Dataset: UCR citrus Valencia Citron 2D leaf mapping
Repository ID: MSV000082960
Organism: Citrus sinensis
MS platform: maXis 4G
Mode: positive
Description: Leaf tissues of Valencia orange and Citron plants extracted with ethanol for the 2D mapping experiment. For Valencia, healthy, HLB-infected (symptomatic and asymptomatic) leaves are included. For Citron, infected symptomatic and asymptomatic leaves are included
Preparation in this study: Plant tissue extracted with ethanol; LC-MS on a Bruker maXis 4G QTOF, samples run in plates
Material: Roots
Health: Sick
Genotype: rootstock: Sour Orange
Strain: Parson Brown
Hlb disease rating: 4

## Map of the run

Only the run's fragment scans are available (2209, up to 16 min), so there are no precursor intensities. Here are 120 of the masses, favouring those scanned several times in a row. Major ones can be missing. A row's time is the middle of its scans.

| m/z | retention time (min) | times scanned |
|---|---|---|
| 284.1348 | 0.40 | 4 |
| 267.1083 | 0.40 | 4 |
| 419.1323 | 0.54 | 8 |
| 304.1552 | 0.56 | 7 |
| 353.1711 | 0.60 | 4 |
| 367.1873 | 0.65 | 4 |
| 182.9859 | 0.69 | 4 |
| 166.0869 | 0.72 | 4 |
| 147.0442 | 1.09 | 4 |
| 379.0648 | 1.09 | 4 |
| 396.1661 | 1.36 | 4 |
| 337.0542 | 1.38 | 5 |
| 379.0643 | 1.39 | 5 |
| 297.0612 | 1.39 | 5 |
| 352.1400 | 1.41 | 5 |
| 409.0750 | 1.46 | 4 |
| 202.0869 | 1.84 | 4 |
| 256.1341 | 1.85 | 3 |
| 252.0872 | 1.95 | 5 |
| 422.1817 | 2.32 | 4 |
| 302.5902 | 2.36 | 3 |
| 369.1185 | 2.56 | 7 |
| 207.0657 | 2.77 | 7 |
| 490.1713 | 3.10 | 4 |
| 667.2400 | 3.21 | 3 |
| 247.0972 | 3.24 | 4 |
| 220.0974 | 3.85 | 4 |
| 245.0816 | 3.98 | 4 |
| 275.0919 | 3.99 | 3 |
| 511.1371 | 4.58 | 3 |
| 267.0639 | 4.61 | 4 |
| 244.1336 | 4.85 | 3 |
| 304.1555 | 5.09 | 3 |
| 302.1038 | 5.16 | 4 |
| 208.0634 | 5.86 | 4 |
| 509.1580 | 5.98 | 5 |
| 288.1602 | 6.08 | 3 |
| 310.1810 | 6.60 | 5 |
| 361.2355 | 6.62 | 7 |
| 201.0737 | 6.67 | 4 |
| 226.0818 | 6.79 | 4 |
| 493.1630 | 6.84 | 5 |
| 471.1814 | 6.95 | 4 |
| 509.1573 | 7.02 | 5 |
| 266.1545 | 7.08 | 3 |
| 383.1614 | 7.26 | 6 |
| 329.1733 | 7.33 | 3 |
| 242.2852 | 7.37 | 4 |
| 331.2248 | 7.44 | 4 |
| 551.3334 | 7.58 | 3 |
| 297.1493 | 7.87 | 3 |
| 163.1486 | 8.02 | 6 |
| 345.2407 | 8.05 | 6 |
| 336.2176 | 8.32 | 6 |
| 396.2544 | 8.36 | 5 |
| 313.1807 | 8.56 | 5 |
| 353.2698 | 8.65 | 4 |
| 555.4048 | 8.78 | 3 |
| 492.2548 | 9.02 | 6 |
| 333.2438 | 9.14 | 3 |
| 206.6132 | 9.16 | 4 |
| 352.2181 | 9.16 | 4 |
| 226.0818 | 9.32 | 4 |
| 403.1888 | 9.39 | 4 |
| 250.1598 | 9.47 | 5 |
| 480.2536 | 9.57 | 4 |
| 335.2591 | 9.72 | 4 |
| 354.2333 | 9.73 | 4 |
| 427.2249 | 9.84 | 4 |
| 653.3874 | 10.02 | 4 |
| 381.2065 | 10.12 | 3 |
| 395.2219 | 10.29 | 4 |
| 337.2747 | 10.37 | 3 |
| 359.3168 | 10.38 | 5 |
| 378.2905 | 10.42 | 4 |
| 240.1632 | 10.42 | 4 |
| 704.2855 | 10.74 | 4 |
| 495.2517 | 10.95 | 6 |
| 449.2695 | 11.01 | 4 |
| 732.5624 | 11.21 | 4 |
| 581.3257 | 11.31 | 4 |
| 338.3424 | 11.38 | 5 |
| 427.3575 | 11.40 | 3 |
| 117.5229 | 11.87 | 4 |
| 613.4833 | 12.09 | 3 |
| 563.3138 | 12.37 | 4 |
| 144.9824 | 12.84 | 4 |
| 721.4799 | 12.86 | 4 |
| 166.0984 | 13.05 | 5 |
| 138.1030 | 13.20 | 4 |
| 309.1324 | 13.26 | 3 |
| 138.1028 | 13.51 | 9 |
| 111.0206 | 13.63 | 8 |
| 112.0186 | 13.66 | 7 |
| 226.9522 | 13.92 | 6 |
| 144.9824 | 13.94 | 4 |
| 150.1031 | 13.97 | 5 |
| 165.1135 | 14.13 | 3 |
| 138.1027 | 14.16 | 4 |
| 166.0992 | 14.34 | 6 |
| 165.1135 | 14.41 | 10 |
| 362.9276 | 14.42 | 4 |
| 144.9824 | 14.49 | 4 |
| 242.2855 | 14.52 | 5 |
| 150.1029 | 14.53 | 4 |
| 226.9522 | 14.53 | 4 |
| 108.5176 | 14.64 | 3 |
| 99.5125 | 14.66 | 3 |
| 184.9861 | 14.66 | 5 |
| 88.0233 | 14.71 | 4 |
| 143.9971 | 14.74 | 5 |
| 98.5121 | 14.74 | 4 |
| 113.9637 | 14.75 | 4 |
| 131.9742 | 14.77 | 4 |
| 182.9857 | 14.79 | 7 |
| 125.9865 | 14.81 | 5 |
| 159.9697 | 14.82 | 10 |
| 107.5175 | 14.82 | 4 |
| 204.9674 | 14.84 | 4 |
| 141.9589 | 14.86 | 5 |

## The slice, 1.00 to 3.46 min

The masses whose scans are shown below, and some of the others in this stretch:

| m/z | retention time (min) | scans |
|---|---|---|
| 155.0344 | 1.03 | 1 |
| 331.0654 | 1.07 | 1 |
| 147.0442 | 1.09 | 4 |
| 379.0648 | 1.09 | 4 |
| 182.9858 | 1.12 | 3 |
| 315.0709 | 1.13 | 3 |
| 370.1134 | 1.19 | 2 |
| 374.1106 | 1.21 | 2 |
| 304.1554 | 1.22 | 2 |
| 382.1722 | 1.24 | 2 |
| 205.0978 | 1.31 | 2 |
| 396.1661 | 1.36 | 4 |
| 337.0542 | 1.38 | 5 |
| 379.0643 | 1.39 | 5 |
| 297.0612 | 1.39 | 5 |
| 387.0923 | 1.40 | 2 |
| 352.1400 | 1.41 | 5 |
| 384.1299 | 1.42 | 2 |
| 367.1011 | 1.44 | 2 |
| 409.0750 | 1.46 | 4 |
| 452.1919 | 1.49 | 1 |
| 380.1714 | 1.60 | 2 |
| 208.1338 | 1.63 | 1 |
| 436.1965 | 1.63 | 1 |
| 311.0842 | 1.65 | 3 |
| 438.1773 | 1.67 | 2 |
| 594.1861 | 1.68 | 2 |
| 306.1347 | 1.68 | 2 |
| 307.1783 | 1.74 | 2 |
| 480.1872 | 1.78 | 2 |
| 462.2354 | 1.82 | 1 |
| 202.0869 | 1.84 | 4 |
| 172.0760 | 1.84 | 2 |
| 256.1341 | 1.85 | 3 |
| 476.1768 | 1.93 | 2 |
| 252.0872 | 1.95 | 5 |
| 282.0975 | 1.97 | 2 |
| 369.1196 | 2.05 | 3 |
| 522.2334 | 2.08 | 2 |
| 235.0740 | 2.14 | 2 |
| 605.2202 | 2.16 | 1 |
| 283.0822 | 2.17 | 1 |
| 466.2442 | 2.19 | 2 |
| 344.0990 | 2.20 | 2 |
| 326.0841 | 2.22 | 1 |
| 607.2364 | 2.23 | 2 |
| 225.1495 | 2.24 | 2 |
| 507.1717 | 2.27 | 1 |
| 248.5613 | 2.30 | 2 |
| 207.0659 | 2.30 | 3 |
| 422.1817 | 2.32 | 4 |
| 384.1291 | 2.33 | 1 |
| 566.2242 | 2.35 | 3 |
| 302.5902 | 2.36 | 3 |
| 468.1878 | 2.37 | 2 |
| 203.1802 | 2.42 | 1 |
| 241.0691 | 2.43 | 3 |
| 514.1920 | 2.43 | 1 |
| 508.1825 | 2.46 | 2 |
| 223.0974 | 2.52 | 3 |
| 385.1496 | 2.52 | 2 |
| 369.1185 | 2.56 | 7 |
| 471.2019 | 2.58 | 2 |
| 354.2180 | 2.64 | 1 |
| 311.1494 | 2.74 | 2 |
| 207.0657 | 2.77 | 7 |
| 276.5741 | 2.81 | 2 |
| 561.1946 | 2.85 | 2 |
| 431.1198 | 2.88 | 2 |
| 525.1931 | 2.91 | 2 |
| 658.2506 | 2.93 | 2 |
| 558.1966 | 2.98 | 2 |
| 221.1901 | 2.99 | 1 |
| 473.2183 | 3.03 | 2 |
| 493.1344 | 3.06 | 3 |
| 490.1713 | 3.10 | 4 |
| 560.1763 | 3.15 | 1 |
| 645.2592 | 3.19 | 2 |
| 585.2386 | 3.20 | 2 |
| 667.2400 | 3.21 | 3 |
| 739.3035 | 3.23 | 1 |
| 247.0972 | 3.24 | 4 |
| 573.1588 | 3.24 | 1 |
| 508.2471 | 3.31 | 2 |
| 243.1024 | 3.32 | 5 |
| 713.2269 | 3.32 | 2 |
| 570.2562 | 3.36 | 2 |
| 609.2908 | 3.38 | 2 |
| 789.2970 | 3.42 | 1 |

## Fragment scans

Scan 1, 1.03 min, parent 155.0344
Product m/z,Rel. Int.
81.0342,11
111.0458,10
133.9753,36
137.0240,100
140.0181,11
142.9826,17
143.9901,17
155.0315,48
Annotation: C7H7O4+; most likely C7H6O4 as [M+H]+. No structure assigned. Likely class: Benzene and substituted derivatives.
Ranked candidates for C7H6O4 [M+H]+:
- 2,5-dihydroxybenzoic acid, O=C(O)c1cc(O)ccc1O, p=9%
- 2,3-Dihydroxybenzoic acid, O=C(O)c1cccc(O)c1O, p=8%
- 2,4-Dihydroxybenzoic acid, O=C(O)c1ccc(O)cc1O, p=6%
- 2,6-Dihydroxybenzoic acid, O=C(O)c1c(O)cccc1O, p=3%
- none of these, p=74%

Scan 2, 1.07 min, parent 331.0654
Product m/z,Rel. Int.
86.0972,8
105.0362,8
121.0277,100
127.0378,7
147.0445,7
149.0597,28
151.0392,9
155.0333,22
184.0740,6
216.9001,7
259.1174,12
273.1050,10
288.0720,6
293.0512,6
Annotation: Neutral losses: C6H8O6 to 155.0333.

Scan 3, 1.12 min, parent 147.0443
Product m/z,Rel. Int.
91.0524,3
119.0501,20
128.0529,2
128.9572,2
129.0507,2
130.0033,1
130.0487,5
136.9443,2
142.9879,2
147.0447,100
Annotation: Ion formula C9H7O2+; adduct and structure open.

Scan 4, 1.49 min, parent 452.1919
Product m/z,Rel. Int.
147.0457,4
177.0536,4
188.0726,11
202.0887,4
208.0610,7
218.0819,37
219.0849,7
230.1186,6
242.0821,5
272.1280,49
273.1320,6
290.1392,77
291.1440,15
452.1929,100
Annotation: Assigned product ions: 290.1392 C16H20NO4+, 272.1280 C16H18NO3+, 218.0819 C12H12NO3+, 208.0610 C10H10NO4+. C22H30NO9+; most likely C22H29NO9 as [M+H]+. No structure assigned. Likely class: Quinolines and derivatives.

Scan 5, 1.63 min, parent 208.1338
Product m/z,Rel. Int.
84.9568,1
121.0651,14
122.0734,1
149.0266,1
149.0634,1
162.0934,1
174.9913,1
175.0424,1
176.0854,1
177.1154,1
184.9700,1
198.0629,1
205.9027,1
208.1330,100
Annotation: Candidate ion formulas, none certain: C12H18NO2+ 0.25. By mass alone: 121.0651 C8H9O+.

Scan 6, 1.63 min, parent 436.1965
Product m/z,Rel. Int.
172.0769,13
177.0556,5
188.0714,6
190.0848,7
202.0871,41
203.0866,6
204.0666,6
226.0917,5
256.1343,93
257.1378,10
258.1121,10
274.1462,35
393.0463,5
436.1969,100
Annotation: Peaks explained: 258.1121 C15H16NO3+, 256.1343 C16H18NO2+, 202.0871 C12H12NO2+, 172.0769 C11H10NO+. C22H30NO8+; most likely C22H29NO8 as [M+H]+. No structure assigned. Likely class: Quinolines and derivatives.

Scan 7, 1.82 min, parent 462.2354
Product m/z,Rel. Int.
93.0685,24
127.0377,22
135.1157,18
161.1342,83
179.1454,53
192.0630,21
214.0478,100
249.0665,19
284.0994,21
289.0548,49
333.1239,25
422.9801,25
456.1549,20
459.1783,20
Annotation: Best ion formula, uncertain: C21H36NO10+.

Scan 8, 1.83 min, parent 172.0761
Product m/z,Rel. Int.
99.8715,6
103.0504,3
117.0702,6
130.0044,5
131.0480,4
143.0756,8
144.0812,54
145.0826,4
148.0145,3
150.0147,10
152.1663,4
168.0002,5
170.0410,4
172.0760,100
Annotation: Fragments: 144.0812 C10H10N+, 117.0702 C9H9+. C11H10NO+; most likely C11H9NO as [M+H]+. No structure assigned.

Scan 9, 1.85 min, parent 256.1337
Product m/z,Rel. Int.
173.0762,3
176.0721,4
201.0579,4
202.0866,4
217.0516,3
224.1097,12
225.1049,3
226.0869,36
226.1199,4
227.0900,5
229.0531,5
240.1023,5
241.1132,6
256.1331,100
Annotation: Fragment formulas: 240.1023 C15H14NO2+, 226.0869 C14H12NO2+, 202.0866 C12H12NO2+. Ion formula C16H18NO2+; adduct and structure open.
Ranked candidates for C16H17NO2 [M+H]+:
- Carbazomycin A, COc1c(C)c(C)c2[nH]c3ccccc3c2c1OC, p=14%
- N-Methylschinifoline, C=C(C)C=Cc1c(OC)c2ccccc2n(C)c1=O, p=5%
- 1,3-dimethoxy-5,8-dimethyl-9H-carbazole, COc1cc(OC)c2[nH]c3c(C)ccc(C)c3c2c1, p=4%
- none of these, p=77%

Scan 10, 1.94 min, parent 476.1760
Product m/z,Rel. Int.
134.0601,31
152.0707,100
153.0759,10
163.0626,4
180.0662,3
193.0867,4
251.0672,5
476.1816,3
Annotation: Ion formula C20H30NO12+; adduct and structure open.

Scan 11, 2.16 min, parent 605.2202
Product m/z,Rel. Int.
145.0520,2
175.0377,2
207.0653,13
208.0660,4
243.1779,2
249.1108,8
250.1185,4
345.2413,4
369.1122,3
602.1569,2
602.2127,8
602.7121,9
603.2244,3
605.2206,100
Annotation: Best ion formula, uncertain: C28H38NaO13+. This scan alone may not settle the call.

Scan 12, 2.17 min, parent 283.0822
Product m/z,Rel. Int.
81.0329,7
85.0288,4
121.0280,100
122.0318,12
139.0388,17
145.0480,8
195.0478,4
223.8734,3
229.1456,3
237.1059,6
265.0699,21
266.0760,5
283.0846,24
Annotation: Peaks explained: 139.0388 C7H7O3+, 121.0280 C7H5O2+, 81.0329 C5H5O+. Ion formula C13H15O7+; adduct and structure open.

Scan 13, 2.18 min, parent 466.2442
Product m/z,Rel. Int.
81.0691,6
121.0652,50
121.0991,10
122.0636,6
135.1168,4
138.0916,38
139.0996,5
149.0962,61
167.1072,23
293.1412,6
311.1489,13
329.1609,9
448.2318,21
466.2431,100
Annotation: Fragments: 329.1609 C16H25O7+, 311.1489 C16H23O6+, 167.1072 C10H15O2+, 149.0962 C10H13O+, 138.0916 C8H12NO+, 121.0652 C8H9O+. C24H36NO8+; most likely C24H35NO8 as [M+H]+. No structure assigned.

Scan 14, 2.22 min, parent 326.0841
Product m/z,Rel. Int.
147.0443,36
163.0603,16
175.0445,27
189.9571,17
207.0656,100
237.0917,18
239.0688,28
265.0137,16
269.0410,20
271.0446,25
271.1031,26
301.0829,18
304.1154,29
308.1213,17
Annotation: By mass alone: 163.0603 C6H11O5+. Commonly read as 163.0603 (hexose oxonium), though other structures fit.

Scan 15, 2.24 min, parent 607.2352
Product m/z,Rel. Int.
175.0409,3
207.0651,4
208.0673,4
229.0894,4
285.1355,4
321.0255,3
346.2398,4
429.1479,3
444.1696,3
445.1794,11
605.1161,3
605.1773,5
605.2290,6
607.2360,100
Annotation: Best ion formula, uncertain: C28H40NaO13+. This scan alone may not settle the call.

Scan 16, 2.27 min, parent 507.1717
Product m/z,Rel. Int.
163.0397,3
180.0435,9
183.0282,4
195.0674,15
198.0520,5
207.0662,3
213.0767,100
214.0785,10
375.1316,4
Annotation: C21H31O14+; most likely C21H30O14 as [M+H]+. No structure assigned. Likely class: Organooxygen compounds.

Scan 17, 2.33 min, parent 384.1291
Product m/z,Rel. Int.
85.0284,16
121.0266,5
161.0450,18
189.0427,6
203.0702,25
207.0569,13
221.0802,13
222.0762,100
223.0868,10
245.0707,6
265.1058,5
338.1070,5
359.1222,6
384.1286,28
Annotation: Assigned ions: 222.0762 C11H12NO4+, 203.0702 C12H11O3+. Best ion formula, uncertain: C17H22NO9+.

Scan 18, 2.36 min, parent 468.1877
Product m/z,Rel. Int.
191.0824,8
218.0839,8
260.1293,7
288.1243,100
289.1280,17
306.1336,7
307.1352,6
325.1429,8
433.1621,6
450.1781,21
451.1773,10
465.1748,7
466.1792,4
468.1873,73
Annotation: Assigned ions: 450.1781 C22H28NO9+, 325.1429 C20H21O4+, 306.1336 C16H20NO5+, 288.1243 C16H18NO4+, 260.1293 C15H18NO3+. C22H30NO10+; most likely C22H29NO10 as [M+H]+. No structure assigned.

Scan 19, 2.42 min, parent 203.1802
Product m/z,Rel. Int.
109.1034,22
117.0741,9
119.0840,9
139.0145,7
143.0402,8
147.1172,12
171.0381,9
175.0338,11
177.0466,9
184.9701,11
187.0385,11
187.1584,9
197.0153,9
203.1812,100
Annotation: Ion formula C15H23+; adduct and structure open. This scan alone may not settle the call.

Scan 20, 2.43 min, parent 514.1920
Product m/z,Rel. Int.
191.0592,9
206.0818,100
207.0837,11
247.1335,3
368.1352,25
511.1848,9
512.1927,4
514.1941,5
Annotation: Assigned product ions: 368.1352 C17H22NO8+, 206.0818 C11H12NO3+. C23H32NO12+; most likely C23H31NO12 as [M+H]+. No structure assigned. Likely class: Quinolines and derivatives.
Ranked candidates for C23H31NO12 [M+H]+:
- COc1cc(=O)n(C)c2c(OC3OC(COC4OC(C)C(O)C(O)C4O)C(O)C(O)C3O)cccc12 (in silico), p=14%
- none of these, p=86%

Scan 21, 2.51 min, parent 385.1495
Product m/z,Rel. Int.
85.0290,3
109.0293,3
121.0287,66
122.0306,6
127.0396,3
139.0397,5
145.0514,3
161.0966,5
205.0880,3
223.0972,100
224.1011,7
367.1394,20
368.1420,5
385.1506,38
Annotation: Fragment formulas: 367.1394 C18H23O8+, 223.0972 C12H15O4+, 161.0966 C11H13O+, 139.0397 C7H7O3+, 121.0287 C7H5O2+. Ion formula C18H25O9+; adduct and structure open.

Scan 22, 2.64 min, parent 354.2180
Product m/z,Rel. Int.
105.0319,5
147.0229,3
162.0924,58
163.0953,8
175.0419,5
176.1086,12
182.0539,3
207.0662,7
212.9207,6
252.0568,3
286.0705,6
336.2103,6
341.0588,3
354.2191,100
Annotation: Best ion formula, uncertain: C21H28N3O2+.
Ranked candidates for C21H27N3O2 [M+H]+:
- N-[4-(3-benzamidopropylamino)butyl]benzamide, O=C(NCCCCNCCCNC(=O)c1ccccc1)c1ccccc1, p=37%
- N-[4-[3-aminopropyl(benzoyl)amino]butyl]benzamide, NCCCN(CCCCNC(=O)c1ccccc1)C(=O)c1ccccc1, p=9%
- none of these, p=54%

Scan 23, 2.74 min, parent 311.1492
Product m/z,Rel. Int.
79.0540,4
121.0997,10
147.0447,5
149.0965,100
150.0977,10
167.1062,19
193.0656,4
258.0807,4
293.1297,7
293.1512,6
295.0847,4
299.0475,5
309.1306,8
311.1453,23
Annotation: Assigned product ions: 167.1062 C10H15O2+, 149.0965 C10H13O+. C16H23O6+; most likely C16H22O6 as [M+H]+. No structure assigned.

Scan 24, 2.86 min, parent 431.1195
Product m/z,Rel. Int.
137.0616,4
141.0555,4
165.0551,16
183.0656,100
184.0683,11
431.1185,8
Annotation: Assigned product ions: 183.0656 C9H11O4+, 165.0551 C9H9O3+. C18H23O12+; most likely C18H22O12 as [M+H]+. No structure assigned. Likely class: Organooxygen compounds.

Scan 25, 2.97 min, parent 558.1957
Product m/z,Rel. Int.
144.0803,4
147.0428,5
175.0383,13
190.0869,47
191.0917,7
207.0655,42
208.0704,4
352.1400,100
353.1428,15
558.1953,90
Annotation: Assigned ions: 352.1400 C17H22NO7+, 207.0655 C11H11O4+, 190.0869 C11H12NO2+. Best ion formula, uncertain: C28H32NO11+.

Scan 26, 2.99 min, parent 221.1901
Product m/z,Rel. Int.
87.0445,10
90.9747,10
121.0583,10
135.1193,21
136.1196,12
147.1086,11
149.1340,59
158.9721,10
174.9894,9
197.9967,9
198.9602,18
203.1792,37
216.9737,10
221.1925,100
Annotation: Neutral losses: H2O to 203.1792.

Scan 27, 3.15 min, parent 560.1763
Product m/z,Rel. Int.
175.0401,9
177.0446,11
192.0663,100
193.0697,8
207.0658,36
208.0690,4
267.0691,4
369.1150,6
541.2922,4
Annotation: Best ion formula, uncertain: C25H31NNaO12+. Another ion of the same compound would help confirm this.

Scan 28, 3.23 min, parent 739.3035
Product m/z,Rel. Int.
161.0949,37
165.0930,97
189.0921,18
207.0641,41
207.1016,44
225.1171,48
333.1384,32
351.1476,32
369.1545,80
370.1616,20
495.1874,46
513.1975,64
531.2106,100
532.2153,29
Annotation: Not annotated.

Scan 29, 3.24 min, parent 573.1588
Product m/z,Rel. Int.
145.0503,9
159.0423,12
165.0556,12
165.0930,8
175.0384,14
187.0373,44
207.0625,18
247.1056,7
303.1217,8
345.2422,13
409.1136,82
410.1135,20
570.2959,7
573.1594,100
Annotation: Assigned product ions: 409.1136 C19H21O10+, 207.0625 C9H12NaO4+, 187.0373 C9H8NaO3+, 175.0384 C10H7O3+, 165.0556 C9H9O3+, 159.0423 C8H8NaO2+. C26H30NaO13+; most likely C26H30O13 as [M+Na]+. No structure assigned.
Ranked candidates for C26H30O13 [M+Na]+:
- COC(=O)C1=COC(OC2OC(CO)C(O)C(O)C2O)C2C(CO)=CC(OC(=O)C=Cc3ccc(O)cc3)C12, p=20%
- none of these, p=80%

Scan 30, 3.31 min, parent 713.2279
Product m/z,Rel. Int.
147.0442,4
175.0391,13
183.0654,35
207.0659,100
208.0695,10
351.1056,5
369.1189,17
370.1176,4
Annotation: Peaks explained: 207.0659 C11H11O4+, 183.0654 C9H11O4+. Ion formula C32H41O18+; adduct and structure open.

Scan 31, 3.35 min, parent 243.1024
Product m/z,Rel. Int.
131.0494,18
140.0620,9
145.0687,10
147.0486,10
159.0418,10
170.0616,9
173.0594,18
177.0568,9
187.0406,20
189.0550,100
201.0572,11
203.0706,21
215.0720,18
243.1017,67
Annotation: Assigned ions: 203.0706 C12H11O3+, 189.0550 C11H9O3+, 173.0594 C11H9O2+, 131.0494 C9H7O+. Ion formula C15H15O3+; adduct and structure open.
Ranked candidates for C15H16O4 [M+H-H2O]+:
- Auraptenol, C=C(C)C(O)Cc1c(OC)ccc2ccc(=O)oc12, p=18%
- Micromarin F, COc1ccc2ccc(=O)oc2c1CC=C(C)CO, p=11%
- none of these, p=71%

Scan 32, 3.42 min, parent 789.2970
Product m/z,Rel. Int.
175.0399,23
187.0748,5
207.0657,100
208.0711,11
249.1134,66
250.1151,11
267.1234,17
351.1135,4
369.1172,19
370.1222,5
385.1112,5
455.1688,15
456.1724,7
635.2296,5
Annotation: C39H49O17+; most likely C39H48O17 as [M+H]+. No structure assigned. Likely class: Lignan glycosides.
Ranked candidates for C39H48O17 [M+H]+:
- COc1cc(C=CC(=O)OCC2OC(OCC3C(CO)Cc4cc(OC)c(O)c(OC)c4C3c3cc(OC)c(O)c(OC)c3)C(O)C(O)C2O)cc(OC)c1O, p=48%
- COc1cc(C=CC(=O)OCC2OC(OCC3C(Cc4cc(OC)c(O)c(OC)c4)COC3c3cc(OC)c(O)c(OC)c3)C(O)C(O)C2O)cc(OC)c1O, p=6%
- COc1cc(C=CC(=O)OCC2OC(OCC3C(OC)Cc4cc(OC)c(O)c(OC)c4C3c3cc(OC)c(O)c(OC)c3)C(O)C(O)C2O)cc(OC)c1O, p=6%
- none of these, p=40%

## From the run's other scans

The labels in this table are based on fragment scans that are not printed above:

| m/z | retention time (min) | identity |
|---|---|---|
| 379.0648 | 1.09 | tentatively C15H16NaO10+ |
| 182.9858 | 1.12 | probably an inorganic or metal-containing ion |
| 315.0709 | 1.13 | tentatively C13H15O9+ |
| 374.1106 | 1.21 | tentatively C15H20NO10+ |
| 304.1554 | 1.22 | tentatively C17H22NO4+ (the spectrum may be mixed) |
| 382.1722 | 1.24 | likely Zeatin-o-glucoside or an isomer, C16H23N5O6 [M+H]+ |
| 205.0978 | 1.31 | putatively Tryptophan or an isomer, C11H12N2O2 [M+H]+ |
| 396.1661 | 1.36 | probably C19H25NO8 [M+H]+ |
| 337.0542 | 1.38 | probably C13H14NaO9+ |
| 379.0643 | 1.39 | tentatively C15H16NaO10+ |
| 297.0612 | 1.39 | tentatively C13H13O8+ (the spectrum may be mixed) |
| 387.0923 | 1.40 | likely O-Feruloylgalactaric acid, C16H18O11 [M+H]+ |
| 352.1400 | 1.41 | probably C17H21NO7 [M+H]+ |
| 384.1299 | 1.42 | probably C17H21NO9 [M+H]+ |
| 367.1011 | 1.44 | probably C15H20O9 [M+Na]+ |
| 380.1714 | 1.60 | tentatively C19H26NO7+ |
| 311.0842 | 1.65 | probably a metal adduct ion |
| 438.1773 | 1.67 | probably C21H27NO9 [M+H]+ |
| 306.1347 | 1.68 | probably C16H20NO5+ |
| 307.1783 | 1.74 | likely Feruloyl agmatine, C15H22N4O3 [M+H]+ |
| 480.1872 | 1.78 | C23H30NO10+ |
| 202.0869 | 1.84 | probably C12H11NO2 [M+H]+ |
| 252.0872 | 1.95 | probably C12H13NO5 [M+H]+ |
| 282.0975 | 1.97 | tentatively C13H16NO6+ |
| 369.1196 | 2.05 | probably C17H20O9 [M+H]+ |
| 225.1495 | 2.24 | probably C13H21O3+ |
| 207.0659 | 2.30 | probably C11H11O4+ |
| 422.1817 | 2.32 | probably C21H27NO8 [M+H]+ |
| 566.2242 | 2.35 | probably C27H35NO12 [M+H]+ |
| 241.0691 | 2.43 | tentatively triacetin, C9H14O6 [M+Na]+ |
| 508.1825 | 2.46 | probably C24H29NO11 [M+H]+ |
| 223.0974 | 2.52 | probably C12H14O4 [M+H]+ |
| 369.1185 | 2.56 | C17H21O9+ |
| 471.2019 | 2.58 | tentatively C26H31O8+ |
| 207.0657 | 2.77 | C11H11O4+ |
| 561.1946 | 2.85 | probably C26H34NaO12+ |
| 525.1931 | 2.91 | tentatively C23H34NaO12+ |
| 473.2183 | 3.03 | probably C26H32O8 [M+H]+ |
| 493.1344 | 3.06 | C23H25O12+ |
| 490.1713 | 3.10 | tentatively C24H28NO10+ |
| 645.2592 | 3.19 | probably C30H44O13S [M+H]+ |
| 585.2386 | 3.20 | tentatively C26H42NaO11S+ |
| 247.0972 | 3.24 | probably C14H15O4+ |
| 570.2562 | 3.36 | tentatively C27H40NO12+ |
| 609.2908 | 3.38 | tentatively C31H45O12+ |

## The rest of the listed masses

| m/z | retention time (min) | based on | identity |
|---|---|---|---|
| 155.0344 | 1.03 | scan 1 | probably C7H6O4 [M+H]+ |
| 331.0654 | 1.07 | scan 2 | unlabelled |
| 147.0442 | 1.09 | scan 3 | C9H7O2+ |
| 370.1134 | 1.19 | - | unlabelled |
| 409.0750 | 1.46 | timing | probably [M+Na]+ of the molecule that gives 387.0923 (likely O-Feruloylgalactaric acid) |
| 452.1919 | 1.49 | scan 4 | probably C22H29NO9 [M+H]+ |
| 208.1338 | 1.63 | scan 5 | unlabelled |
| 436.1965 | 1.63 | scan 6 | probably C22H29NO8 [M+H]+ |
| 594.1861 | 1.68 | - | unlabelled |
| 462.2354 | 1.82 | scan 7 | tentatively C21H36NO10+ |
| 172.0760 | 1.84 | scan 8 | probably C11H9NO [M+H]+ |
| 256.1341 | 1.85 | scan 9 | C16H18NO2+ |
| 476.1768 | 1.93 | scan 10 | C20H30NO12+ |
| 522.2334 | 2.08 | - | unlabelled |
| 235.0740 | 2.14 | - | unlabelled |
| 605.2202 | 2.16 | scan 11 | tentatively C28H38NaO13+ |
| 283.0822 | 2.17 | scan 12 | C13H15O7+ |
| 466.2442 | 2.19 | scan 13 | probably C24H35NO8 [M+H]+ |
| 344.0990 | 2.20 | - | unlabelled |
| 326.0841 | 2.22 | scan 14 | unlabelled |
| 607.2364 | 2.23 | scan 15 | tentatively C28H40NaO13+ |
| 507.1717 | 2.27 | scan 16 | probably C21H30O14 [M+H]+ |
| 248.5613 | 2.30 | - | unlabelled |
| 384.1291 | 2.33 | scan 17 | tentatively C17H22NO9+ |
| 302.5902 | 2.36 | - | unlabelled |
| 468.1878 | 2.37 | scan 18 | probably C22H29NO10 [M+H]+ |
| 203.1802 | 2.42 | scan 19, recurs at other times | probably C15H23+ (perhaps background, or a peak's tail) |
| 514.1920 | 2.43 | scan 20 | probably C23H31NO12 [M+H]+ |
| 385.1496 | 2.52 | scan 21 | C18H25O9+ |
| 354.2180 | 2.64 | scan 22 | tentatively C21H28N3O2+ |
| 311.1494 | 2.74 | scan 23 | probably C16H22O6 [M+H]+ |
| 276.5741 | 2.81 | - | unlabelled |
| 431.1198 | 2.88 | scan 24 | probably C18H22O12 [M+H]+ |
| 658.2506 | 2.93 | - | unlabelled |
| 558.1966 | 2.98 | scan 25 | tentatively C28H32NO11+ |
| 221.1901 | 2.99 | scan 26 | unlabelled |
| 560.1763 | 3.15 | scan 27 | tentatively C25H31NNaO12+ |
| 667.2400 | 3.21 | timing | probably [M+Na]+ of the molecule that gives 645.2592 (C30H44O13S) |
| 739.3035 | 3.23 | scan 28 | unlabelled |
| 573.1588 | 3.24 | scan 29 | probably C26H30O13 [M+Na]+ |
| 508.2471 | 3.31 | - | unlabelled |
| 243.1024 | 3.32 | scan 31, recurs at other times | C15H15O3+ (perhaps background, or a peak's tail) |
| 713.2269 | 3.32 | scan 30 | C32H41O18+ |
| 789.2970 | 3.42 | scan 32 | probably C39H48O17 [M+H]+ |

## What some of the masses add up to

- At 1.40 min, 2 masses probably come from one molecule, likely O-Feruloylgalactaric acid (C16H18O11): 387.0923 [M+H]+ and 409.0750 [M+Na]+.
- At 3.19 min, 2 masses probably come from one molecule, C30H44O13S: 645.2592 [M+H]+ and 667.2400 [M+Na]+.